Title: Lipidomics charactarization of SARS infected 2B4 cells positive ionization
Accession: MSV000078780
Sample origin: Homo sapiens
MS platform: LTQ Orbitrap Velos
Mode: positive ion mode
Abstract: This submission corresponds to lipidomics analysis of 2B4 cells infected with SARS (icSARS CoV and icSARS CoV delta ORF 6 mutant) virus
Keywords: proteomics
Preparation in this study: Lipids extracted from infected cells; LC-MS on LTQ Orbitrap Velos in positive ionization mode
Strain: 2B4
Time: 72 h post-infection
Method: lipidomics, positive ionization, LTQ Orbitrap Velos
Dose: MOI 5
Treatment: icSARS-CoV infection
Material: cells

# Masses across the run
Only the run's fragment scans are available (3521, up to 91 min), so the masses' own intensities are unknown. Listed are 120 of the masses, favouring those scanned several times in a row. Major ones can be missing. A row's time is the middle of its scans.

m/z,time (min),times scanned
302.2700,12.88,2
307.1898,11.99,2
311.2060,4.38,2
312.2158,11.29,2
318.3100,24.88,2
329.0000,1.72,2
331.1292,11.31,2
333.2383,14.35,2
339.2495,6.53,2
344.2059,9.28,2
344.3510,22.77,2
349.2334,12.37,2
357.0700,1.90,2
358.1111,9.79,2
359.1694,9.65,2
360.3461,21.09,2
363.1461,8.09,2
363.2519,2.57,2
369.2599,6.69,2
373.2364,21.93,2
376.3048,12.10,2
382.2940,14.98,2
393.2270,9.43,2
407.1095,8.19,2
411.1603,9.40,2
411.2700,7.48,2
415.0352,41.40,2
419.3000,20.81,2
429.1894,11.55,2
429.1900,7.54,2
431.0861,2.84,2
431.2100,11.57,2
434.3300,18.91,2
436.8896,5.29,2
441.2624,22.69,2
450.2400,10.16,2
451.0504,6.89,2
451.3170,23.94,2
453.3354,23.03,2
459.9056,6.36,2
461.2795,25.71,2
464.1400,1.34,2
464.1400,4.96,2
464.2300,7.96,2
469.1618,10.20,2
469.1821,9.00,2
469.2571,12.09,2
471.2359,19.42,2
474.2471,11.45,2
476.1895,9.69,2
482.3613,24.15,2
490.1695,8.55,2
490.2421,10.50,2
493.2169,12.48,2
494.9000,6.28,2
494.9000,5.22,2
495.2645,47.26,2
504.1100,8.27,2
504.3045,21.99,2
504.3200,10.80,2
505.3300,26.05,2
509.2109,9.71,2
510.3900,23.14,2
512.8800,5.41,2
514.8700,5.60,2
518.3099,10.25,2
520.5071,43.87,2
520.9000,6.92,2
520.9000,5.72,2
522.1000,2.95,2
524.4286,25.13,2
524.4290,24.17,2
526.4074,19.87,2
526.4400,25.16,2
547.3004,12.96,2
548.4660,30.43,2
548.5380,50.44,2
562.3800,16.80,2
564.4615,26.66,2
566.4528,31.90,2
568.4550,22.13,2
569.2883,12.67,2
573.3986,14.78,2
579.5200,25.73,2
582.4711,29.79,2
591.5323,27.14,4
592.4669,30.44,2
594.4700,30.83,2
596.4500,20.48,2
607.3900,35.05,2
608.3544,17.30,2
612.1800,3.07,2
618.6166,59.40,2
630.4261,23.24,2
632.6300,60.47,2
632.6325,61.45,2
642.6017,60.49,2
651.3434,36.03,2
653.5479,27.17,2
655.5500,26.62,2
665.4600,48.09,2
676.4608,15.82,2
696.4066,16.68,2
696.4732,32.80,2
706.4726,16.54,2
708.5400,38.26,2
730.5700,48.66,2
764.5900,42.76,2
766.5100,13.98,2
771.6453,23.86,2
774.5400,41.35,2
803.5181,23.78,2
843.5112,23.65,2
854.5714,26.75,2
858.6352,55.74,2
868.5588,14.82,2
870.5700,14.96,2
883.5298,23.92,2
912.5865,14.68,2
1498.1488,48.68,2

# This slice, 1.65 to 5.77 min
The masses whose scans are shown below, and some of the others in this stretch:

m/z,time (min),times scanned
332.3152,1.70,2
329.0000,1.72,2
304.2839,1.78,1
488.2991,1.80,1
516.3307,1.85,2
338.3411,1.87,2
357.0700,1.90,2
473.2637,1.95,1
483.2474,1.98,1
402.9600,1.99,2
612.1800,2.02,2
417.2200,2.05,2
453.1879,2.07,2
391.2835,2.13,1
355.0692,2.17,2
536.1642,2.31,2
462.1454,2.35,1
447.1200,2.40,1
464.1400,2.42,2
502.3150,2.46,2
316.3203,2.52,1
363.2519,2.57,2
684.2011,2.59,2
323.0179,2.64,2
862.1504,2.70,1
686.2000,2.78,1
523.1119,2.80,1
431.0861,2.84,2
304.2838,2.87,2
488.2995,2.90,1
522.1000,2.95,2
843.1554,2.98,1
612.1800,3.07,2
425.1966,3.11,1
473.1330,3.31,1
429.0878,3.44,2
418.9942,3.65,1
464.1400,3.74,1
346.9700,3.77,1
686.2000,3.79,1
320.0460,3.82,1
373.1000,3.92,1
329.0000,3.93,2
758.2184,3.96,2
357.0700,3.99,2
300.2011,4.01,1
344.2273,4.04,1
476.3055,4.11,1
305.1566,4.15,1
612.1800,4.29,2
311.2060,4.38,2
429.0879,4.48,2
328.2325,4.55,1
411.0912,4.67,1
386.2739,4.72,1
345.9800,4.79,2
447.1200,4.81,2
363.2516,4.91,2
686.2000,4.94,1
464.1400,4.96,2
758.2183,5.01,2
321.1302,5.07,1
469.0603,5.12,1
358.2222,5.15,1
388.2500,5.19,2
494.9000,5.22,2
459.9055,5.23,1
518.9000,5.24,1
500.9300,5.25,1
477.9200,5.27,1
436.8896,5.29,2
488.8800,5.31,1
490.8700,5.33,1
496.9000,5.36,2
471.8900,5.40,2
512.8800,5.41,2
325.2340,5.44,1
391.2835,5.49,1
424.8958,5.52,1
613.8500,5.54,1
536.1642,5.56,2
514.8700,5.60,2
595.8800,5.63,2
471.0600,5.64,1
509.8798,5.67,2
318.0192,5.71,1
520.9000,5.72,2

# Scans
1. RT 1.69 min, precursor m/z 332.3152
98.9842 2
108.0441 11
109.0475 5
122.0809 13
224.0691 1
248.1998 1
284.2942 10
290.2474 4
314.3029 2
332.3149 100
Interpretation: Best ion formula, uncertain: C19H42NO3+. The call may need more than this one scan.

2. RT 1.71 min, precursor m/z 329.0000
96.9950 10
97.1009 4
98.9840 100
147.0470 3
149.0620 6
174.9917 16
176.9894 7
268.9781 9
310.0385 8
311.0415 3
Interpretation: Tentatively sultiame, NS(=O)(=O)c1ccc(N2CCCCS2(=O)=O)cc1 or a related isomer (C10H14N2O4S2, [M+K]+).
Ranked candidates for C10H14N2O4S2 [M+K]+:
sultiame, NS(=O)(=O)c1ccc(N2CCCCS2(=O)=O)cc1: 43%
something else: 57%
Peaks:
96.9950 CH5O3S+
97.1009 C7H13+
98.9840 C2H4KO2+
149.0620 C6H13O2S+

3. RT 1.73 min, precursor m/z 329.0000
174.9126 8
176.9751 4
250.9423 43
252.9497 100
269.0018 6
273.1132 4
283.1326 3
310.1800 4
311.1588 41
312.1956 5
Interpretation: Reads as inorganic or metal-containing ion. A better scan would help confirm this.

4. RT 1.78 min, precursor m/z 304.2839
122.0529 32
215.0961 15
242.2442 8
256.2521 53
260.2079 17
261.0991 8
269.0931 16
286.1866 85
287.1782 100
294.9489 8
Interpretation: Best ion formula, uncertain: C17H38NO3+. Some main peaks are unassigned, so the spectrum may be mixed.

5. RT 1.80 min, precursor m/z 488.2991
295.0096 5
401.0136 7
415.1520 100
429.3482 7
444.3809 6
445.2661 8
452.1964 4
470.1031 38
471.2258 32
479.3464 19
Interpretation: Best ion formula, uncertain: C28H42NO6+. A better scan would help confirm this. Some main peaks are unassigned, so the spectrum may be mixed.

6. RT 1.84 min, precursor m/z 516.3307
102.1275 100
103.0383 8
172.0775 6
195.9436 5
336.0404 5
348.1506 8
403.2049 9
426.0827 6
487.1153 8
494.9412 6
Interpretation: Low-mass fragments fit 103.0383 C4H7O3+, 102.1275 C6H16N+.

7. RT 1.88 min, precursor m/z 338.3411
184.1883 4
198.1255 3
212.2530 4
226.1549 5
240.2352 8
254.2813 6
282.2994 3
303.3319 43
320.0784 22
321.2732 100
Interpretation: Composition C22H44NO+; not identified further. A better scan would help confirm this. Some main peaks are unassigned, so the spectrum may be mixed.

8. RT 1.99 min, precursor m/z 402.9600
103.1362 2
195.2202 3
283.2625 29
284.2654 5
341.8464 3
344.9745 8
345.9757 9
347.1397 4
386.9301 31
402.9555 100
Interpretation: Reads as inorganic or metal-containing ion.

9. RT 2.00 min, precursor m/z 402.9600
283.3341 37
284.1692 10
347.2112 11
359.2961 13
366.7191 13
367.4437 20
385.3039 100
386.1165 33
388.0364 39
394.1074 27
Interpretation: Reads as inorganic or metal-containing ion. A better scan would help confirm this.

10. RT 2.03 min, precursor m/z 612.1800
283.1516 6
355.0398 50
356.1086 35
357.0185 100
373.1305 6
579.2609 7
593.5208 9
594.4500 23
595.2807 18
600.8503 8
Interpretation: Reads as siloxane background ion. A better scan would help confirm this.

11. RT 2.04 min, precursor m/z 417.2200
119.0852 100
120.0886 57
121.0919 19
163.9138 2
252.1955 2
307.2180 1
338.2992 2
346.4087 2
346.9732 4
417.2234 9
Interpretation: Candidate ion formulas, none certain: C23H33N2O3S+, score 0.11. Low-mass fragments fit 119.0852 C9H11+.

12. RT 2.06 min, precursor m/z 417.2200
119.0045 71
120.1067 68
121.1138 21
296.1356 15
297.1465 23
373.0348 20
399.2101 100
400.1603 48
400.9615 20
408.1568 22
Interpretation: Neutral losses: H2O to 399.2101.

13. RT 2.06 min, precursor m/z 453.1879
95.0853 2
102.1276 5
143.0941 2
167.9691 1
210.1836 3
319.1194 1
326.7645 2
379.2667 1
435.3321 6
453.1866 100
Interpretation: Low-mass fragments fit 102.1276 C6H16N+, 95.0853 C7H11+.

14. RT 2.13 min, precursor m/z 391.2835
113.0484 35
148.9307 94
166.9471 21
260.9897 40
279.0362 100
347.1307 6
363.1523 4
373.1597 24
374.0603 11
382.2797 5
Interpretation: Best ion formula, uncertain: C24H39O4+. A better scan would help confirm this. Some main peaks are unassigned, so the spectrum may be mixed.

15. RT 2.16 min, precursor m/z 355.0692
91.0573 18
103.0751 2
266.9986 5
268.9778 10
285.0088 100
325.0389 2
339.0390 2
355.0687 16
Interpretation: Reads as siloxane background ion.

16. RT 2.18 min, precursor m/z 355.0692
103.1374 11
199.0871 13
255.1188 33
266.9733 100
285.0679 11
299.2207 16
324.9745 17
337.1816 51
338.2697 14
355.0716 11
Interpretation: Reads as siloxane background ion. A better scan would help confirm this.

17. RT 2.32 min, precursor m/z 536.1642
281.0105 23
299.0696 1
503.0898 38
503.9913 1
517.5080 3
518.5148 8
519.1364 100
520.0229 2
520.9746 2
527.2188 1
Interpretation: Reads as siloxane background ion. A better scan would help confirm this.

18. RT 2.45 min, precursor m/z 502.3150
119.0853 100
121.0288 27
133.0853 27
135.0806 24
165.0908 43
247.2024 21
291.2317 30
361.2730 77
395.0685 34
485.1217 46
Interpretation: Best ion formula, uncertain: C29H44NO6+. A better scan would help confirm this.
Peaks:
119.0853 C9H11+
121.0288 C7H5O2+
135.0806 C9H11O+
165.0908 C10H13O2+
291.2317 C19H31O2+
361.2730 C23H37O3+

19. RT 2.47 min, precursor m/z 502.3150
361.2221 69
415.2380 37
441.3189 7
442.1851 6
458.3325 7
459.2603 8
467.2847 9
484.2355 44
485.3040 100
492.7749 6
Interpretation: Best ion formula, uncertain: C29H44NO6+. A better scan would help confirm this. Some main peaks are unassigned, so the spectrum may be mixed.

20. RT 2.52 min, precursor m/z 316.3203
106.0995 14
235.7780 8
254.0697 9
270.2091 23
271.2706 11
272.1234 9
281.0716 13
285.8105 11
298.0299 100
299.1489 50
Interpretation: Best ion formula, uncertain: C19H42NO2+. Some main peaks are unassigned, so the spectrum may be mixed.

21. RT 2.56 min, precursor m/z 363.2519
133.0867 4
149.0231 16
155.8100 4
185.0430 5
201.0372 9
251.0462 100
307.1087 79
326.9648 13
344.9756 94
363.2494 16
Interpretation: Best ion formula, uncertain: C22H35O4+. Some main peaks are unassigned, so the spectrum may be mixed.

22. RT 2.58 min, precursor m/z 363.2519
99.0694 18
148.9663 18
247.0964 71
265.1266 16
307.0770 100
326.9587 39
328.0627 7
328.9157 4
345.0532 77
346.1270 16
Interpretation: Best ion formula, uncertain: C22H35O4+. Some main peaks are unassigned, so the spectrum may be mixed.

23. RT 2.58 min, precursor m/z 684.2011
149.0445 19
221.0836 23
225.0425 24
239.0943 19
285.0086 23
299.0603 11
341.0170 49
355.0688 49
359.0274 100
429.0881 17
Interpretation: Reads as siloxane background ion.

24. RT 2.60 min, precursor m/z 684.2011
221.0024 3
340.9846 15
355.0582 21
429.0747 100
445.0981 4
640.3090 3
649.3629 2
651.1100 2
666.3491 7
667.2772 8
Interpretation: Reads as siloxane background ion. A better scan would help confirm this.

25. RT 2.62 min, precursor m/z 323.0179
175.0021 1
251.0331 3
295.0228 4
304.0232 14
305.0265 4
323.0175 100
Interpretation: Best ion formula, uncertain: C9H13N2O7P2+. A better scan would help confirm this.

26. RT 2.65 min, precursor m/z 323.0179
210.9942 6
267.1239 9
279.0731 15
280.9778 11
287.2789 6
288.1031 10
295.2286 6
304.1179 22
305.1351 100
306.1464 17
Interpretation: Best ion formula, uncertain: C9H13N2O7P2+. A better scan would help confirm this. Some main peaks are unassigned, so the spectrum may be mixed.

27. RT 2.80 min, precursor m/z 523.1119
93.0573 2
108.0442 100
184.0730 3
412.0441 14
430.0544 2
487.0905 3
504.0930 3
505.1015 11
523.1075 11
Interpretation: Candidate ion formulas, none certain: C29H19N2O8+, score 0.40. Neutral losses: H2O to 505.1015.

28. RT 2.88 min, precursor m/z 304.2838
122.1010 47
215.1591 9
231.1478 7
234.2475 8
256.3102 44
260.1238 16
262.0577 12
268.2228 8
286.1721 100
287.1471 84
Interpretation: Composition C17H38NO3+; not identified further. A better scan would help confirm this. Some main peaks are unassigned, so the spectrum may be mixed.

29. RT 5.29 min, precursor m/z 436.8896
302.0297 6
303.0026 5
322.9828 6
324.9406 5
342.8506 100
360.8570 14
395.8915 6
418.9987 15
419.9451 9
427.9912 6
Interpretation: Reads as inorganic or metal-containing ion. A better scan would help confirm this.

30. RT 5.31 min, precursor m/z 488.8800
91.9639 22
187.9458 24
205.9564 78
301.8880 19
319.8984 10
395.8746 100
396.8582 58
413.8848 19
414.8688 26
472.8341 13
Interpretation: Reads as inorganic or metal-containing ion.

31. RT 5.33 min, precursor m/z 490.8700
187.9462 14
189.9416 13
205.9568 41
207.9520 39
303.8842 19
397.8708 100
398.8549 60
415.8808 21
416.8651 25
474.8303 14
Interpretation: Reads as inorganic or metal-containing ion.

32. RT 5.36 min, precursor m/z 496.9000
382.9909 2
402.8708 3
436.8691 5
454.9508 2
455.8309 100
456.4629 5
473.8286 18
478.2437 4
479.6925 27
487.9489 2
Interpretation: Reads as inorganic or metal-containing ion.

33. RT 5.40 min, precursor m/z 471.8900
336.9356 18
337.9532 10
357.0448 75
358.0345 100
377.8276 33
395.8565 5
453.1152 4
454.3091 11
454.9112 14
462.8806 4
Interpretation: Reads as inorganic or metal-containing ion. A better scan would help confirm this.

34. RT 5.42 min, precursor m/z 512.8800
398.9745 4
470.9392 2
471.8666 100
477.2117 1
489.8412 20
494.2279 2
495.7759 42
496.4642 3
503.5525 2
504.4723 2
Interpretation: Reads as inorganic or metal-containing ion.

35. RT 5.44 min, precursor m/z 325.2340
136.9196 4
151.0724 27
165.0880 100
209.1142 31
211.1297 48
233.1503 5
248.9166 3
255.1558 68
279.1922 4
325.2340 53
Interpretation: Candidate ion formulas, none certain: C17H34NaO4+, score 0.21.

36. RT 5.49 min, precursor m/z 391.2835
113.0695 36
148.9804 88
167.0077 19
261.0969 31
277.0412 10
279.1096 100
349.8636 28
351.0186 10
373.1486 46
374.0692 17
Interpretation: Best ion formula, uncertain: C24H39O4+. A better scan would help confirm this. Some main peaks are unassigned, so the spectrum may be mixed.

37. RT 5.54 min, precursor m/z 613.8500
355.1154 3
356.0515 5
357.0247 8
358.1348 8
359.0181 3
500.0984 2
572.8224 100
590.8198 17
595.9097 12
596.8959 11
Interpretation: Reads as inorganic or metal-containing ion. A better scan would help confirm this.

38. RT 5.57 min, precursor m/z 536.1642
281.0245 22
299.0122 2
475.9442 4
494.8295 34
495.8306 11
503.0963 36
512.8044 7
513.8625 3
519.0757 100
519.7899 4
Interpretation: Reads as siloxane background ion. A better scan would help confirm this.

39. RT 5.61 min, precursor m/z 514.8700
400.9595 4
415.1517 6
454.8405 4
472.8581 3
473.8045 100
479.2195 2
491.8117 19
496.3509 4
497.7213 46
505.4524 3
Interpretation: Reads as inorganic or metal-containing ion.

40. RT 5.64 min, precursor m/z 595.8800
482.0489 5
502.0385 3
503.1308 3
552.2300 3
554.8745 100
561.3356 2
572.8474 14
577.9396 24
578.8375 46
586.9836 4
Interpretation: Reads as inorganic or metal-containing ion. A better scan would help confirm this.

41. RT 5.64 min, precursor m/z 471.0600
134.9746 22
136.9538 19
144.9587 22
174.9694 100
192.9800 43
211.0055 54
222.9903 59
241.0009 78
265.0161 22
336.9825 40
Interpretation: Candidate ion formulas, none certain: C19H19O12S+, score 0.27.

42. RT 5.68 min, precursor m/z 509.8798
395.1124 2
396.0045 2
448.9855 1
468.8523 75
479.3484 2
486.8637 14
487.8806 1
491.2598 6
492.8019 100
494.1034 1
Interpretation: Reads as inorganic or metal-containing ion.

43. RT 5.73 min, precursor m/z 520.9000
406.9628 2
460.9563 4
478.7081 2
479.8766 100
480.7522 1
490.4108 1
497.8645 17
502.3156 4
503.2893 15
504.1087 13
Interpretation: Reads as inorganic or metal-containing ion. A better scan would help confirm this.

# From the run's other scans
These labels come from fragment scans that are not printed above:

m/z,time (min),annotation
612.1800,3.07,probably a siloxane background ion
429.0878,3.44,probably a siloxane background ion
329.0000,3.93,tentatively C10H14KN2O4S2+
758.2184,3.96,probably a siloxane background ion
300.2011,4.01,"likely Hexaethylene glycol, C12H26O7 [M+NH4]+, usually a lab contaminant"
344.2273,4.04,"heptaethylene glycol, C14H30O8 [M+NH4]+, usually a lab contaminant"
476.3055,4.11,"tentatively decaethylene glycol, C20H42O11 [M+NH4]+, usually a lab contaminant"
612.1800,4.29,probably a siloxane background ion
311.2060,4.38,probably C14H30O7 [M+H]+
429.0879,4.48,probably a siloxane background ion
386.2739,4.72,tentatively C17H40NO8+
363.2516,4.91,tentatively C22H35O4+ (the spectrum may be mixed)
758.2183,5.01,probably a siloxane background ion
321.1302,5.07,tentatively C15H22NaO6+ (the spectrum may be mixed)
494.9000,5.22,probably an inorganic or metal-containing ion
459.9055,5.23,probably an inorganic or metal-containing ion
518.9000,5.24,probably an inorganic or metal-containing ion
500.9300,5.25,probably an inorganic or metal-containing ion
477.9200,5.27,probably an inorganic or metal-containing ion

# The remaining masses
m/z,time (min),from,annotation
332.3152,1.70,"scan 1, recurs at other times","tentatively C19H42NO3+ (perhaps background, or a peak's tail)"
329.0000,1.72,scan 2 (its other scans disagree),"tentatively sultiame or an isomer, C10H14N2O4S2 [M+K]+"
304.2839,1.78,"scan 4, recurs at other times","tentatively C17H38NO3+ (the spectrum may be mixed) (perhaps background, or a peak's tail)"
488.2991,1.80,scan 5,tentatively C28H42NO6+ (the spectrum may be mixed)
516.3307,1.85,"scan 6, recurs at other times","no label (perhaps background, or a peak's tail)"
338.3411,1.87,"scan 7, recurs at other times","probably C22H44NO+ (the spectrum may be mixed) (perhaps background, or a peak's tail)"
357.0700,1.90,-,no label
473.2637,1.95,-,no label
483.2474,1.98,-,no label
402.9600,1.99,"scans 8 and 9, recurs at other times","probably an inorganic or metal-containing ion (perhaps background, or a peak's tail)"
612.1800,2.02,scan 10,probably a siloxane background ion
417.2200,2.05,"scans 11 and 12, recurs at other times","no label (perhaps background, or a peak's tail)"
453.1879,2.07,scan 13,no label
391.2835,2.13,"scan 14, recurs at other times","tentatively C24H39O4+ (the spectrum may be mixed) (perhaps background, or a peak's tail)"
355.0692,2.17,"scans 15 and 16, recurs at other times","probably a siloxane background ion (perhaps background, or a peak's tail)"
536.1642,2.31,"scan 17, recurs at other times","probably a siloxane background ion (perhaps background, or a peak's tail)"
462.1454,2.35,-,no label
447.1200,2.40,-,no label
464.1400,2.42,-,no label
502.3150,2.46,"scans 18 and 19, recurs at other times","tentatively C29H44NO6+ (perhaps background, or a peak's tail)"
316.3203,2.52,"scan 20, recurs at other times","tentatively C19H42NO2+ (the spectrum may be mixed) (perhaps background, or a peak's tail)"
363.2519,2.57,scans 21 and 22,tentatively C22H35O4+ (the spectrum may be mixed)
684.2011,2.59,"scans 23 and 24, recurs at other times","probably a siloxane background ion (perhaps background, or a peak's tail)"
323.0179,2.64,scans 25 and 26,tentatively C9H13N2O7P2+
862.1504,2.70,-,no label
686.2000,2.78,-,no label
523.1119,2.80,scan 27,no label
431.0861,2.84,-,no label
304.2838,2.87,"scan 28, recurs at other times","probably C17H38NO3+ (the spectrum may be mixed) (perhaps background, or a peak's tail)"
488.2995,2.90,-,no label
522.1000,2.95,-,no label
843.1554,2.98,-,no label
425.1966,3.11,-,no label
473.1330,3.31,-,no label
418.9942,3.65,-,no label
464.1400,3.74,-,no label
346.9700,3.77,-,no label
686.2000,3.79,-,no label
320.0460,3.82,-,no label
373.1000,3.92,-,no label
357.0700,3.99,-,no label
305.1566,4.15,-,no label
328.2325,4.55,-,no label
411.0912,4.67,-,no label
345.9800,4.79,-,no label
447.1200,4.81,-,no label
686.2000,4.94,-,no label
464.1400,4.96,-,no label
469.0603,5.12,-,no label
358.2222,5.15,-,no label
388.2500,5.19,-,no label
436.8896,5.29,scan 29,probably an inorganic or metal-containing ion
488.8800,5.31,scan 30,probably an inorganic or metal-containing ion
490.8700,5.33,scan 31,probably an inorganic or metal-containing ion
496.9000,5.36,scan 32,probably an inorganic or metal-containing ion
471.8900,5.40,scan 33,probably an inorganic or metal-containing ion
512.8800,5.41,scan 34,probably an inorganic or metal-containing ion
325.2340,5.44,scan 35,no label
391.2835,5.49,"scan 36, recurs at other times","tentatively C24H39O4+ (the spectrum may be mixed) (perhaps background, or a peak's tail)"
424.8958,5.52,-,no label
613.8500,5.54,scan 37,probably an inorganic or metal-containing ion
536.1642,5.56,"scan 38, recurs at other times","probably a siloxane background ion (perhaps background, or a peak's tail)"
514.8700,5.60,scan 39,probably an inorganic or metal-containing ion
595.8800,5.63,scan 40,probably an inorganic or metal-containing ion
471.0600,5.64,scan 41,no label
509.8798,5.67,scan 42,probably an inorganic or metal-containing ion
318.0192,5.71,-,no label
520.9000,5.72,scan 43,probably an inorganic or metal-containing ion